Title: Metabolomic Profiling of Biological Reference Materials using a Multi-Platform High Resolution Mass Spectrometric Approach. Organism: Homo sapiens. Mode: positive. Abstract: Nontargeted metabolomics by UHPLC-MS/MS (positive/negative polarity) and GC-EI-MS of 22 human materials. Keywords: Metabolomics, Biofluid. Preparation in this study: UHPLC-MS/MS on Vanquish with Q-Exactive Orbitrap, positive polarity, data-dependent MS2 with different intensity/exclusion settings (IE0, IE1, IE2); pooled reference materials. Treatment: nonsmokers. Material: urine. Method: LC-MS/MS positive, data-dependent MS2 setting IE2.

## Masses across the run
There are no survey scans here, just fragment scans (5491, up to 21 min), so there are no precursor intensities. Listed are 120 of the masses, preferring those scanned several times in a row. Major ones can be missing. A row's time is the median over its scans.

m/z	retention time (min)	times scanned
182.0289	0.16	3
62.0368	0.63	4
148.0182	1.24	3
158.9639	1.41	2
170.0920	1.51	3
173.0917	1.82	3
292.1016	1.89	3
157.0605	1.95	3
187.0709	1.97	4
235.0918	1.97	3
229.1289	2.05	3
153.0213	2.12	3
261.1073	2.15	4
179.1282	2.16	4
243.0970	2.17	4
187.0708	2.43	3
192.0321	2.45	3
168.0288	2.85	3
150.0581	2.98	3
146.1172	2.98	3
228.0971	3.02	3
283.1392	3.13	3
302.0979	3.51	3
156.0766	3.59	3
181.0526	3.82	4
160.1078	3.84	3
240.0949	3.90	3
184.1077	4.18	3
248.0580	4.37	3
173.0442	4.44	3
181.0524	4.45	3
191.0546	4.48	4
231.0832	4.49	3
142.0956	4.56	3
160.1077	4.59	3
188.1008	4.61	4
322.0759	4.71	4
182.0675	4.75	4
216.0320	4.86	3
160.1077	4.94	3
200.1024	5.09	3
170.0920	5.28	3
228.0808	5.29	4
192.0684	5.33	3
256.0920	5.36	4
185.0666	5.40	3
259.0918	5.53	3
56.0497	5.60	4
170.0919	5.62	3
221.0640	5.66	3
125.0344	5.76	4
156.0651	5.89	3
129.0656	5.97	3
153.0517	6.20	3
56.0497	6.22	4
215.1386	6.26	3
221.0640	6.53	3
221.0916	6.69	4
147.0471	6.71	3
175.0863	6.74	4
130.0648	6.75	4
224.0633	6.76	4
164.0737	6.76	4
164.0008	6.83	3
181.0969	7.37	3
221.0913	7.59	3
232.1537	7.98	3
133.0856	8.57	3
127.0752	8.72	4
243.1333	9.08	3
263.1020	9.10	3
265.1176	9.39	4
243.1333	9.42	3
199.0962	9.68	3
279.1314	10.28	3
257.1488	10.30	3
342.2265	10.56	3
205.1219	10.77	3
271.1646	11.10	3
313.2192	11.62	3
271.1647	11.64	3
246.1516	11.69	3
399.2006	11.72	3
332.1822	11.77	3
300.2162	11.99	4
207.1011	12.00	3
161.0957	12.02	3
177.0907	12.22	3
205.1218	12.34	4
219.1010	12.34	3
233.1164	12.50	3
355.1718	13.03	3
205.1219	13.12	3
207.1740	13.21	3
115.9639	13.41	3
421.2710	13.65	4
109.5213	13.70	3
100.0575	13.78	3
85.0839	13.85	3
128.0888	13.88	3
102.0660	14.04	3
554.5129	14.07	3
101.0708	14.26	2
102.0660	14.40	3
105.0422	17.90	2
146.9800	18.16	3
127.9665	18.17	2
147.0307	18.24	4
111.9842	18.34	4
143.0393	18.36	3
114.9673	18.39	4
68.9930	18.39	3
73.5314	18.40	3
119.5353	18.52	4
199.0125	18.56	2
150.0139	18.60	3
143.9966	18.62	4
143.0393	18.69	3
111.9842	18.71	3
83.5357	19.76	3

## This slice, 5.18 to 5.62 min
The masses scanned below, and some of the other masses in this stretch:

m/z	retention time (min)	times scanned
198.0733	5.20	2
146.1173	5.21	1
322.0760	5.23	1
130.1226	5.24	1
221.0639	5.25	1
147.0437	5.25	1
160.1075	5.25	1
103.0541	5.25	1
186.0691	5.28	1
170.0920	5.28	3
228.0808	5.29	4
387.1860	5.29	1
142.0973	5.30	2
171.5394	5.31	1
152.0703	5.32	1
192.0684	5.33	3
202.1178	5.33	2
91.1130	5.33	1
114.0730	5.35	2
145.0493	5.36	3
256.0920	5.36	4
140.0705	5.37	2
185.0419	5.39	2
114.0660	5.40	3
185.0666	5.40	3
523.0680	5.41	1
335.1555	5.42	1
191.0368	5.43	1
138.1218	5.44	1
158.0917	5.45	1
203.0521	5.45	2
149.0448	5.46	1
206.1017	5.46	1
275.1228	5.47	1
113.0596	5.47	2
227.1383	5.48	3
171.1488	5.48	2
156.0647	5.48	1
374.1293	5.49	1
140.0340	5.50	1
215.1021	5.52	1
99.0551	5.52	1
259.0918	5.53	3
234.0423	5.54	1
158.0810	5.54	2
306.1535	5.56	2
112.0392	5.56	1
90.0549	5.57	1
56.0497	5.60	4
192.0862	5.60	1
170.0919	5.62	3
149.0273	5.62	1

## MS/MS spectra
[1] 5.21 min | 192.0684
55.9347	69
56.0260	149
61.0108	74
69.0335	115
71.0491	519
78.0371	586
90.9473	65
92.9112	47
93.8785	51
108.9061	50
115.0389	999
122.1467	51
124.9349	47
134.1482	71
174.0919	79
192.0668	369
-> Likely formula C7H13NO3S ([M+H]+, ion C7H14NO3S+). Confidence 0.74.
Peak assignments:
61.0108 = C2H5S+
69.0335 = C4H5O+
71.0491 = C4H7O+
78.0371 = C2H8NS+
115.0389 = C5H7O3+ loss of C2H7NS
192.0668 = C7H14NO3S+ (precursor)

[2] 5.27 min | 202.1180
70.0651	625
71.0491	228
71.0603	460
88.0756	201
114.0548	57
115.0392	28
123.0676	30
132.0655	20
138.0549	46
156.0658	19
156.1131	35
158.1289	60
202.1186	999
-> [M+H]+ of C8H15N3O3; best candidate, uncertain: 2-Oxo-5-(3,3-dimethylguanidine-1-yl)pentanoic acid, CN(C)C(N)=NCCCC(=O)C(=O)O. Confidence 0.60. Class: Carboxylic acids and derivatives.
Ranked candidates for C8H15N3O3 [M+H]+:
2-Oxo-5-(3,3-dimethylguanidine-1-yl)pentanoic acid, CN(C)C(N)=NCCCC(=O)C(=O)O 0.60
5-(3,3'-dimethylguanidino)-2-oxopentanoate, CN=C(NC)NCCCC(=O)C(=O)O 0.33
none of these 0.07
Peak assignments:
70.0651 = C4H8N+
71.0491 = C4H7O+
71.0603 = C3H7N2+
88.0756 = C4H10NO+
114.0548 = C5H8NO2+ loss of C3H8N2O
115.0392 = C5H7O3+ loss of C3H9N3
138.0549 = C7H8NO2+
156.1131 = C7H14N3O+ loss of CH2O2
158.1289 = C7H16N3O+ loss of CO2
202.1186 = C8H16N3O3+ (precursor)

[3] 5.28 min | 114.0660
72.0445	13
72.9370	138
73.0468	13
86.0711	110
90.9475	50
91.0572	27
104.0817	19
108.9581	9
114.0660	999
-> Ion formula C4H8N3O+; adduct and structure open. May be an in-source fragment.

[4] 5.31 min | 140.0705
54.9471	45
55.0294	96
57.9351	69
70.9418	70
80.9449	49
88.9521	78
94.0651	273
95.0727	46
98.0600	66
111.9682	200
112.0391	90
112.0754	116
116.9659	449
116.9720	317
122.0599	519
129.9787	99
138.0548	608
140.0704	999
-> Ion formula C7H10NO2+; adduct and structure open.

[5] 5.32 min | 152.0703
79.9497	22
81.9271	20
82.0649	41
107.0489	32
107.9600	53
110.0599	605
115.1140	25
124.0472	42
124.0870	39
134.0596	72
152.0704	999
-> Likely Acetaminophen, CC(=O)Nc1ccc(O)cc1 (C8H9NO2, [M+H]+). Confidence 0.70.
Ranked candidates for C8H9NO2 [M+H]+:
Acetaminophen, CC(=O)Nc1ccc(O)cc1 0.70
none of these 0.30
Peak assignments:
82.0649 = C5H8N+ loss of C3H2O2
107.0489 = C7H7O+ loss of CH3NO
110.0599 = C6H8NO+ loss of C2H2O
134.0596 = C8H8NO+ loss of H2O
152.0704 = C8H10NO2+ (precursor)

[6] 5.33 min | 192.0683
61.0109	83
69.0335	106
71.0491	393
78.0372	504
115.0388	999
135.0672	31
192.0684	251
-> Ion formula C7H14NO3S+; adduct and structure open. This scan alone may not settle the call. Confidence 0.94.
Peak assignments:
61.0109 = C2H5S+
69.0335 = C4H5O+
71.0491 = C4H7O+
78.0372 = C2H8NS+
115.0388 = C5H7O3+ loss of C2H7NS
192.0684 = C7H14NO3S+ (precursor)

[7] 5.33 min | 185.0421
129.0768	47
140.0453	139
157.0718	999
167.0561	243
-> Low-mass fragments fit 140.0453 C5H6N3O2+.

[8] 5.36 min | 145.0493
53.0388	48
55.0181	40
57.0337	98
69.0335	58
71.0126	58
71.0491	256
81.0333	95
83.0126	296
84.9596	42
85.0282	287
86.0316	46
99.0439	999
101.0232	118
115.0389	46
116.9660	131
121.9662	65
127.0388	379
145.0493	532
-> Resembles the [M+H-H2O]+ spectrum of Monomethyl glutaric acid (COC(=O)CCCC(=O)O, m/z 129.0546); the precursor differs by +O. Ion formula C6H9O4+. The scaffold is a hypothesis.
Peak assignments:
53.0388 = C4H5+ loss of C2H4O4
55.0181 = C3H3O+ loss of C3H6O3
57.0337 = C3H5O+ loss of C3H4O3
69.0335 = C4H5O+ loss of C2H4O3
71.0126 = C3H3O2+ loss of C3H6O2
71.0491 = C4H7O+ loss of C2H2O3
81.0333 = C5H5O+ loss of CH2O2 + H2O
85.0282 = C4H5O2+ loss of C2H4O2
99.0439 = C5H7O2+ loss of CH2O2
101.0232 = C4H5O3+ loss of C2H4O
115.0389 = C5H7O3+ loss of CH2O
127.0388 = C6H7O3+ loss of H2O
145.0493 = C6H9O4+ (precursor)

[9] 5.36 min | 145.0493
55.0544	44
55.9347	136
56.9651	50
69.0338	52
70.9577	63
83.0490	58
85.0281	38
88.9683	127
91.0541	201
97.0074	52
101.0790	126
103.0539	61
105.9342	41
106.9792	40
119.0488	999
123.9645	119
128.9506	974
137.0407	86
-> Tentative composition C6H9O4+. Much of the strong signal is not assigned to this ion.

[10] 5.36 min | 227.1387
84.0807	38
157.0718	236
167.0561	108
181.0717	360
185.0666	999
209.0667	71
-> Tentative composition C11H19N2O3+. Much of the strong signal is not assigned to this ion.

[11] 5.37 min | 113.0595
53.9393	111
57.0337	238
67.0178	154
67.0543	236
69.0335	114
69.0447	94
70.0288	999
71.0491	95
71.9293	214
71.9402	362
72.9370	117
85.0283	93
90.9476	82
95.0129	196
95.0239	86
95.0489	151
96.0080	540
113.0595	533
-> Likely formula C6H8O2 ([M+H]+, ion C6H9O2+).

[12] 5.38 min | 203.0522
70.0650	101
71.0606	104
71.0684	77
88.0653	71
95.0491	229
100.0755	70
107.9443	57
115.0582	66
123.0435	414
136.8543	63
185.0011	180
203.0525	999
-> Unassigned.

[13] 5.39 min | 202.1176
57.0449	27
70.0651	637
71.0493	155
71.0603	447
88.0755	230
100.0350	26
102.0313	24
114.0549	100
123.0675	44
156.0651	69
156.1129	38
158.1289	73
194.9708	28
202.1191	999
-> [M+H]+ of C8H15N3O3; best candidate, uncertain: 2-Oxo-5-(3,3-dimethylguanidine-1-yl)pentanoic acid, CN(C)C(N)=NCCCC(=O)C(=O)O. Confidence 0.60. Class: Carboxylic acids and derivatives.
Ranked candidates for C8H15N3O3 [M+H]+:
2-Oxo-5-(3,3-dimethylguanidine-1-yl)pentanoic acid, CN(C)C(N)=NCCCC(=O)C(=O)O 0.60
5-(3,3'-dimethylguanidino)-2-oxopentanoate, CN=C(NC)NCCCC(=O)C(=O)O 0.33
none of these 0.07
Peak assignments:
57.0449 = C2H5N2+
70.0651 = C4H8N+
71.0493 = C4H7O+
71.0603 = C3H7N2+
88.0755 = C4H10NO+
114.0549 = C5H8NO2+ loss of C3H8N2O
156.0651 = C7H10NO3+ loss of CH6N2
156.1129 = C7H14N3O+ loss of CH2O2
158.1289 = C7H16N3O+ loss of CO2
202.1191 = C8H16N3O3+ (precursor)

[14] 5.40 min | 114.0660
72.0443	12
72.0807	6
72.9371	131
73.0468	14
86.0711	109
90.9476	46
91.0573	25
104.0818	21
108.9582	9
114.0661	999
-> Tentative composition C4H8N3O+. This spectrum alone may not be enough to confirm it.

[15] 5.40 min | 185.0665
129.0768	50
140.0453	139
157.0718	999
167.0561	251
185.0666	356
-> Ion formula C6H9N4O3+; adduct and structure open. Confidence 1.00. Class: Diazines.
Peak assignments:
129.0768 = C4H9N4O+ loss of C2O2
140.0453 = C5H6N3O2+ loss of CH3NO
157.0718 = C5H9N4O2+ loss of CO
167.0561 = C6H7N4O2+ loss of H2O
185.0666 = C6H9N4O3+ (precursor)

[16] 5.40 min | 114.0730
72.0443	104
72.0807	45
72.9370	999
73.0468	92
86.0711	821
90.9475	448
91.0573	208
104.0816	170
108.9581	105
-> Not annotated.

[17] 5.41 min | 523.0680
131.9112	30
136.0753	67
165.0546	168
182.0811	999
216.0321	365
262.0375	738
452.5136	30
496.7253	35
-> Ion formula C18H23N2O12S2+; adduct and structure open. Confidence 0.99. Class: Carboxylic acids and derivatives.
Peak assignments:
136.0753 = C8H10NO+
165.0546 = C9H9O3+
182.0811 = C9H12NO3+
216.0321 = C8H10NO4S+
262.0375 = C9H12NO6S+

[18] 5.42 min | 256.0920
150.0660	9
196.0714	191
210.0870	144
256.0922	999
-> Likely formula C10H13N3O5 ([M+H]+, ion C10H14N3O5+). Confidence 0.99.
Peak assignments:
150.0660 = C7H8N3O+
196.0714 = C8H10N3O3+ loss of C2H4O2
210.0870 = C9H12N3O3+ loss of CH2O2
256.0922 = C10H14N3O5+ (precursor)

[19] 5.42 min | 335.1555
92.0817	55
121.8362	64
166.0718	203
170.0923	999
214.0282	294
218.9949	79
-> Low-mass fragments fit 170.0923 C7H12N3O2+, 166.0718 C6H8N5O+.

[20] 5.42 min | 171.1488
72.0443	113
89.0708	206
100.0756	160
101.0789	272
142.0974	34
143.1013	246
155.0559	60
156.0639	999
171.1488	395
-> Ion formula C9H19N2O+; adduct and structure open. This scan alone may not settle the call.

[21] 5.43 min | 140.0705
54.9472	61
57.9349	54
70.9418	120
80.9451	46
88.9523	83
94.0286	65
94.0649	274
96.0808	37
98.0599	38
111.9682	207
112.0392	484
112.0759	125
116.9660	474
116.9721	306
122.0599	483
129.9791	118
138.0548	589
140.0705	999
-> Ion formula C7H10NO2+; adduct and structure open.

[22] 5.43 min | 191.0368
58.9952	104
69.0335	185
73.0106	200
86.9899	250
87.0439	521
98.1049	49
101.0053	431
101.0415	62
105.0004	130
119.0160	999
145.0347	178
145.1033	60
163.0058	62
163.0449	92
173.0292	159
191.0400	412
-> Ion formula C7H11O4S+; adduct and structure open. Confidence 0.97.
Peak assignments:
58.9952 = C2H3S+
69.0335 = C4H5O+
73.0106 = C3H5S+
86.9899 = C3H3OS+
87.0439 = C4H7O2+
101.0053 = C4H5OS+ loss of C3H6O3
101.0415 = C5H9S+ loss of C2H2O4
105.0004 = C3H5O2S+ loss of C4H6O2
119.0160 = C4H7O2S+ loss of C3H4O2
163.0058 = C5H7O4S+ loss of C2H4

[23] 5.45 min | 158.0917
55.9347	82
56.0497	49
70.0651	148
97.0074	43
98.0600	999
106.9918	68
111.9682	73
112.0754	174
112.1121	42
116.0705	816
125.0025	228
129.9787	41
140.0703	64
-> Ion formula C6H12N3O2+; adduct and structure open. Confidence 0.99.
Peak assignments:
56.0497 = C3H6N+
70.0651 = C4H8N+ loss of C2H4N2O2
98.0600 = C5H8NO+ loss of CH4N2O
116.0705 = C5H10NO2+ loss of CH2N2

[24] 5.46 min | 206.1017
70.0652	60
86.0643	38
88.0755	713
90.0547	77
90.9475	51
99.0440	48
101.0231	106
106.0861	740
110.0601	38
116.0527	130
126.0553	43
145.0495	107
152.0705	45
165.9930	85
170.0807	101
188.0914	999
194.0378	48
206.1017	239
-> Likely formula C8H15NO5 ([M+H]+, ion C8H16NO5+). Confidence 0.99.
Ranked candidates for C8H15NO5 [M+H]+:
4-[bis(2-hydroxyethyl)amino]-4-oxobutanoic acid, O=C(O)CCC(=O)N(CCO)CCO 0.30
O=C(O)CCC(=O)OCCNCCO (in silico) 0.06
none of these 0.64
Peak assignments:
70.0652 = C4H8N+
88.0755 = C4H10NO+
90.0547 = C3H8NO2+
99.0440 = C5H7O2+
101.0231 = C4H5O3+
106.0861 = C4H12NO2+
126.0553 = C6H8NO2+
145.0495 = C6H9O4+ loss of C2H7NO
152.0705 = C8H10NO2+ loss of 3 H2O
170.0807 = C8H12NO3+ loss of 2 H2O
188.0914 = C8H14NO4+ loss of H2O
206.1017 = C8H16NO5+ (precursor)

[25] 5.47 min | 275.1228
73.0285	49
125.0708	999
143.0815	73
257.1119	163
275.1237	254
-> Likely formula C11H18N2O6 ([M+H]+, ion C11H19N2O6+). Confidence 0.98.
Peak assignments:
73.0285 = C3H5O2+
125.0708 = C6H9N2O+
143.0815 = C6H11N2O2+
257.1119 = C11H17N2O5+ loss of H2O
275.1237 = C11H19N2O6+ (precursor)

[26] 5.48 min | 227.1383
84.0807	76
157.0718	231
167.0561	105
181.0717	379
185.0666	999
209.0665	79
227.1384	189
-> Tentative composition C11H19N2O3+. Much of the strong signal is not assigned to this ion.

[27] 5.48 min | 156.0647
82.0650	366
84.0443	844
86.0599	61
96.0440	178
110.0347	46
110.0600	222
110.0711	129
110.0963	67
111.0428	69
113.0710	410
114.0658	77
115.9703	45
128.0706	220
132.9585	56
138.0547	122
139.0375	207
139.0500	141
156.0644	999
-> Tentative composition C7H10NO3+. This scan alone may not settle the call. Confidence 0.84.
Ranked candidates for C7H11NO4 [M+H-H2O]+:
4-amino-5,6-dioxoheptanoic acid, CC(=O)C(=O)C(N)CCC(=O)O 0.12
none of these 0.88
Peak assignments:
82.0650 = C5H8N+ loss of C2H2O3
84.0443 = C4H6NO+ loss of C3H4O2
86.0599 = C4H8NO+ loss of C3H2O2
96.0440 = C5H6NO+ loss of C2H4O2
110.0600 = C6H8NO+ loss of CH2O2
128.0706 = C6H10NO2+ loss of CO
138.0547 = C7H8NO2+ loss of H2O
156.0644 = C7H10NO3+ (precursor)

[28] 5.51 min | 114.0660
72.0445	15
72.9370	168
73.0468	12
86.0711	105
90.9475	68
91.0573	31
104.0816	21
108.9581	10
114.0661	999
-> Tentative composition C4H8N3O+. This spectrum alone may not be enough to confirm it.

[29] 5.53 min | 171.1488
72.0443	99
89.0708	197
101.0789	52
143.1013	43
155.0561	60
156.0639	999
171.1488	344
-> Ion formula C9H19N2O+; adduct and structure open.

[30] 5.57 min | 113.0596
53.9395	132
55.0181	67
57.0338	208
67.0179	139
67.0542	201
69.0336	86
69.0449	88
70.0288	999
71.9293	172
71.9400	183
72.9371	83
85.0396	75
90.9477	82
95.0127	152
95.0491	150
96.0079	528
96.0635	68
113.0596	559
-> Ion formula C6H9O2+; adduct and structure open.

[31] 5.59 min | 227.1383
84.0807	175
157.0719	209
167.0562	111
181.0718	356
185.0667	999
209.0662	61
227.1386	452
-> Tentative composition C11H19N2O3+.

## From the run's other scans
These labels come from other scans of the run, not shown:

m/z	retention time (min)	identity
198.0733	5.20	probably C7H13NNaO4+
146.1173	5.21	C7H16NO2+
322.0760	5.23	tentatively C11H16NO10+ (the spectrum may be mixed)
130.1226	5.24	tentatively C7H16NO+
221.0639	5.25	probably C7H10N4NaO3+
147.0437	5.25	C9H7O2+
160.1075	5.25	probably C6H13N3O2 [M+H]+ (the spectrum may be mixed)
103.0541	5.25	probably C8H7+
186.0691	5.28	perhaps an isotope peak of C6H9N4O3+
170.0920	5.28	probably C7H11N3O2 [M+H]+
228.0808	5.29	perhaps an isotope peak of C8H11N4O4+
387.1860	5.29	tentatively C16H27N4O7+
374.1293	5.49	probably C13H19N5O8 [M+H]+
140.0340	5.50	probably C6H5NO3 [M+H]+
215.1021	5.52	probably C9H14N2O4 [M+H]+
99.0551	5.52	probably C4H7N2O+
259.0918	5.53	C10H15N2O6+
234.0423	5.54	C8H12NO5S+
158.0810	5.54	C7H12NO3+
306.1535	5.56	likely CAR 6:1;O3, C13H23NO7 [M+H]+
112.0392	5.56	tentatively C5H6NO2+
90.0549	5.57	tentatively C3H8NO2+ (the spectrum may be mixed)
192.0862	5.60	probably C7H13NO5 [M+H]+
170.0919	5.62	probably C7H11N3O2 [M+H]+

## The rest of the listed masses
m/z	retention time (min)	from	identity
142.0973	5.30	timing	probably [M+H-H2O]+ of the molecule that gives 160.1075 (C6H13N3O2)
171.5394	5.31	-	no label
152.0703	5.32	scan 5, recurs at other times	likely Acetaminophen, C8H9NO2 [M+H]+ (perhaps background, or a peak's tail)
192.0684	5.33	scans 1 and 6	probably C7H13NO3S [M+H]+
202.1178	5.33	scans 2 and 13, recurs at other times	tentatively 2-Oxo-5-(3,3-dimethylguanidine-1-yl)pentanoic acid, C8H15N3O3 [M+H]+ (perhaps background, or a peak's tail)
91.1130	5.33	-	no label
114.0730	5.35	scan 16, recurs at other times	no label (perhaps background, or a peak's tail)
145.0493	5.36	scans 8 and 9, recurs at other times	C6H9O4+ (perhaps background, or a peak's tail)
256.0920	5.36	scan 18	probably C10H13N3O5 [M+H]+
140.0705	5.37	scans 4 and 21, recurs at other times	probably C7H10NO2+ (perhaps background, or a peak's tail)
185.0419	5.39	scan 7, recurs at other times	no label (perhaps background, or a peak's tail)
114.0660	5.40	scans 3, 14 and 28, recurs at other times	probably C4H8N3O+ (perhaps background, or a peak's tail)
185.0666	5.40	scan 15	C6H9N4O3+
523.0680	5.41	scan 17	C18H23N2O12S2+
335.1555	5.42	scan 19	no label
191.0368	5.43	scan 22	C7H11O4S+
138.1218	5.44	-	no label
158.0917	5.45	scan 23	C6H12N3O2+
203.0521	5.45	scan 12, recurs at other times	no label (perhaps background, or a peak's tail)
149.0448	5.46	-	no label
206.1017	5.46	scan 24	probably C8H15NO5 [M+H]+
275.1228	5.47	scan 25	probably C11H18N2O6 [M+H]+
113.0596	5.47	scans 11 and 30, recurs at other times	probably C6H8O2 [M+H]+ (perhaps background, or a peak's tail)
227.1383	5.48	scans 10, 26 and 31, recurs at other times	tentatively C11H19N2O3+ (the spectrum may be mixed) (perhaps background, or a peak's tail)
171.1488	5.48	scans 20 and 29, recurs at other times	probably C9H19N2O+ (perhaps background, or a peak's tail)
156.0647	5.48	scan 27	tentatively C7H10NO3+
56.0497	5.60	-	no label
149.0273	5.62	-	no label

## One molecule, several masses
- At 5.25 min, 2 masses probably come from one molecule, C6H13N3O2: 160.1075 [M+H]+ and 142.0973 [M+H-H2O]+.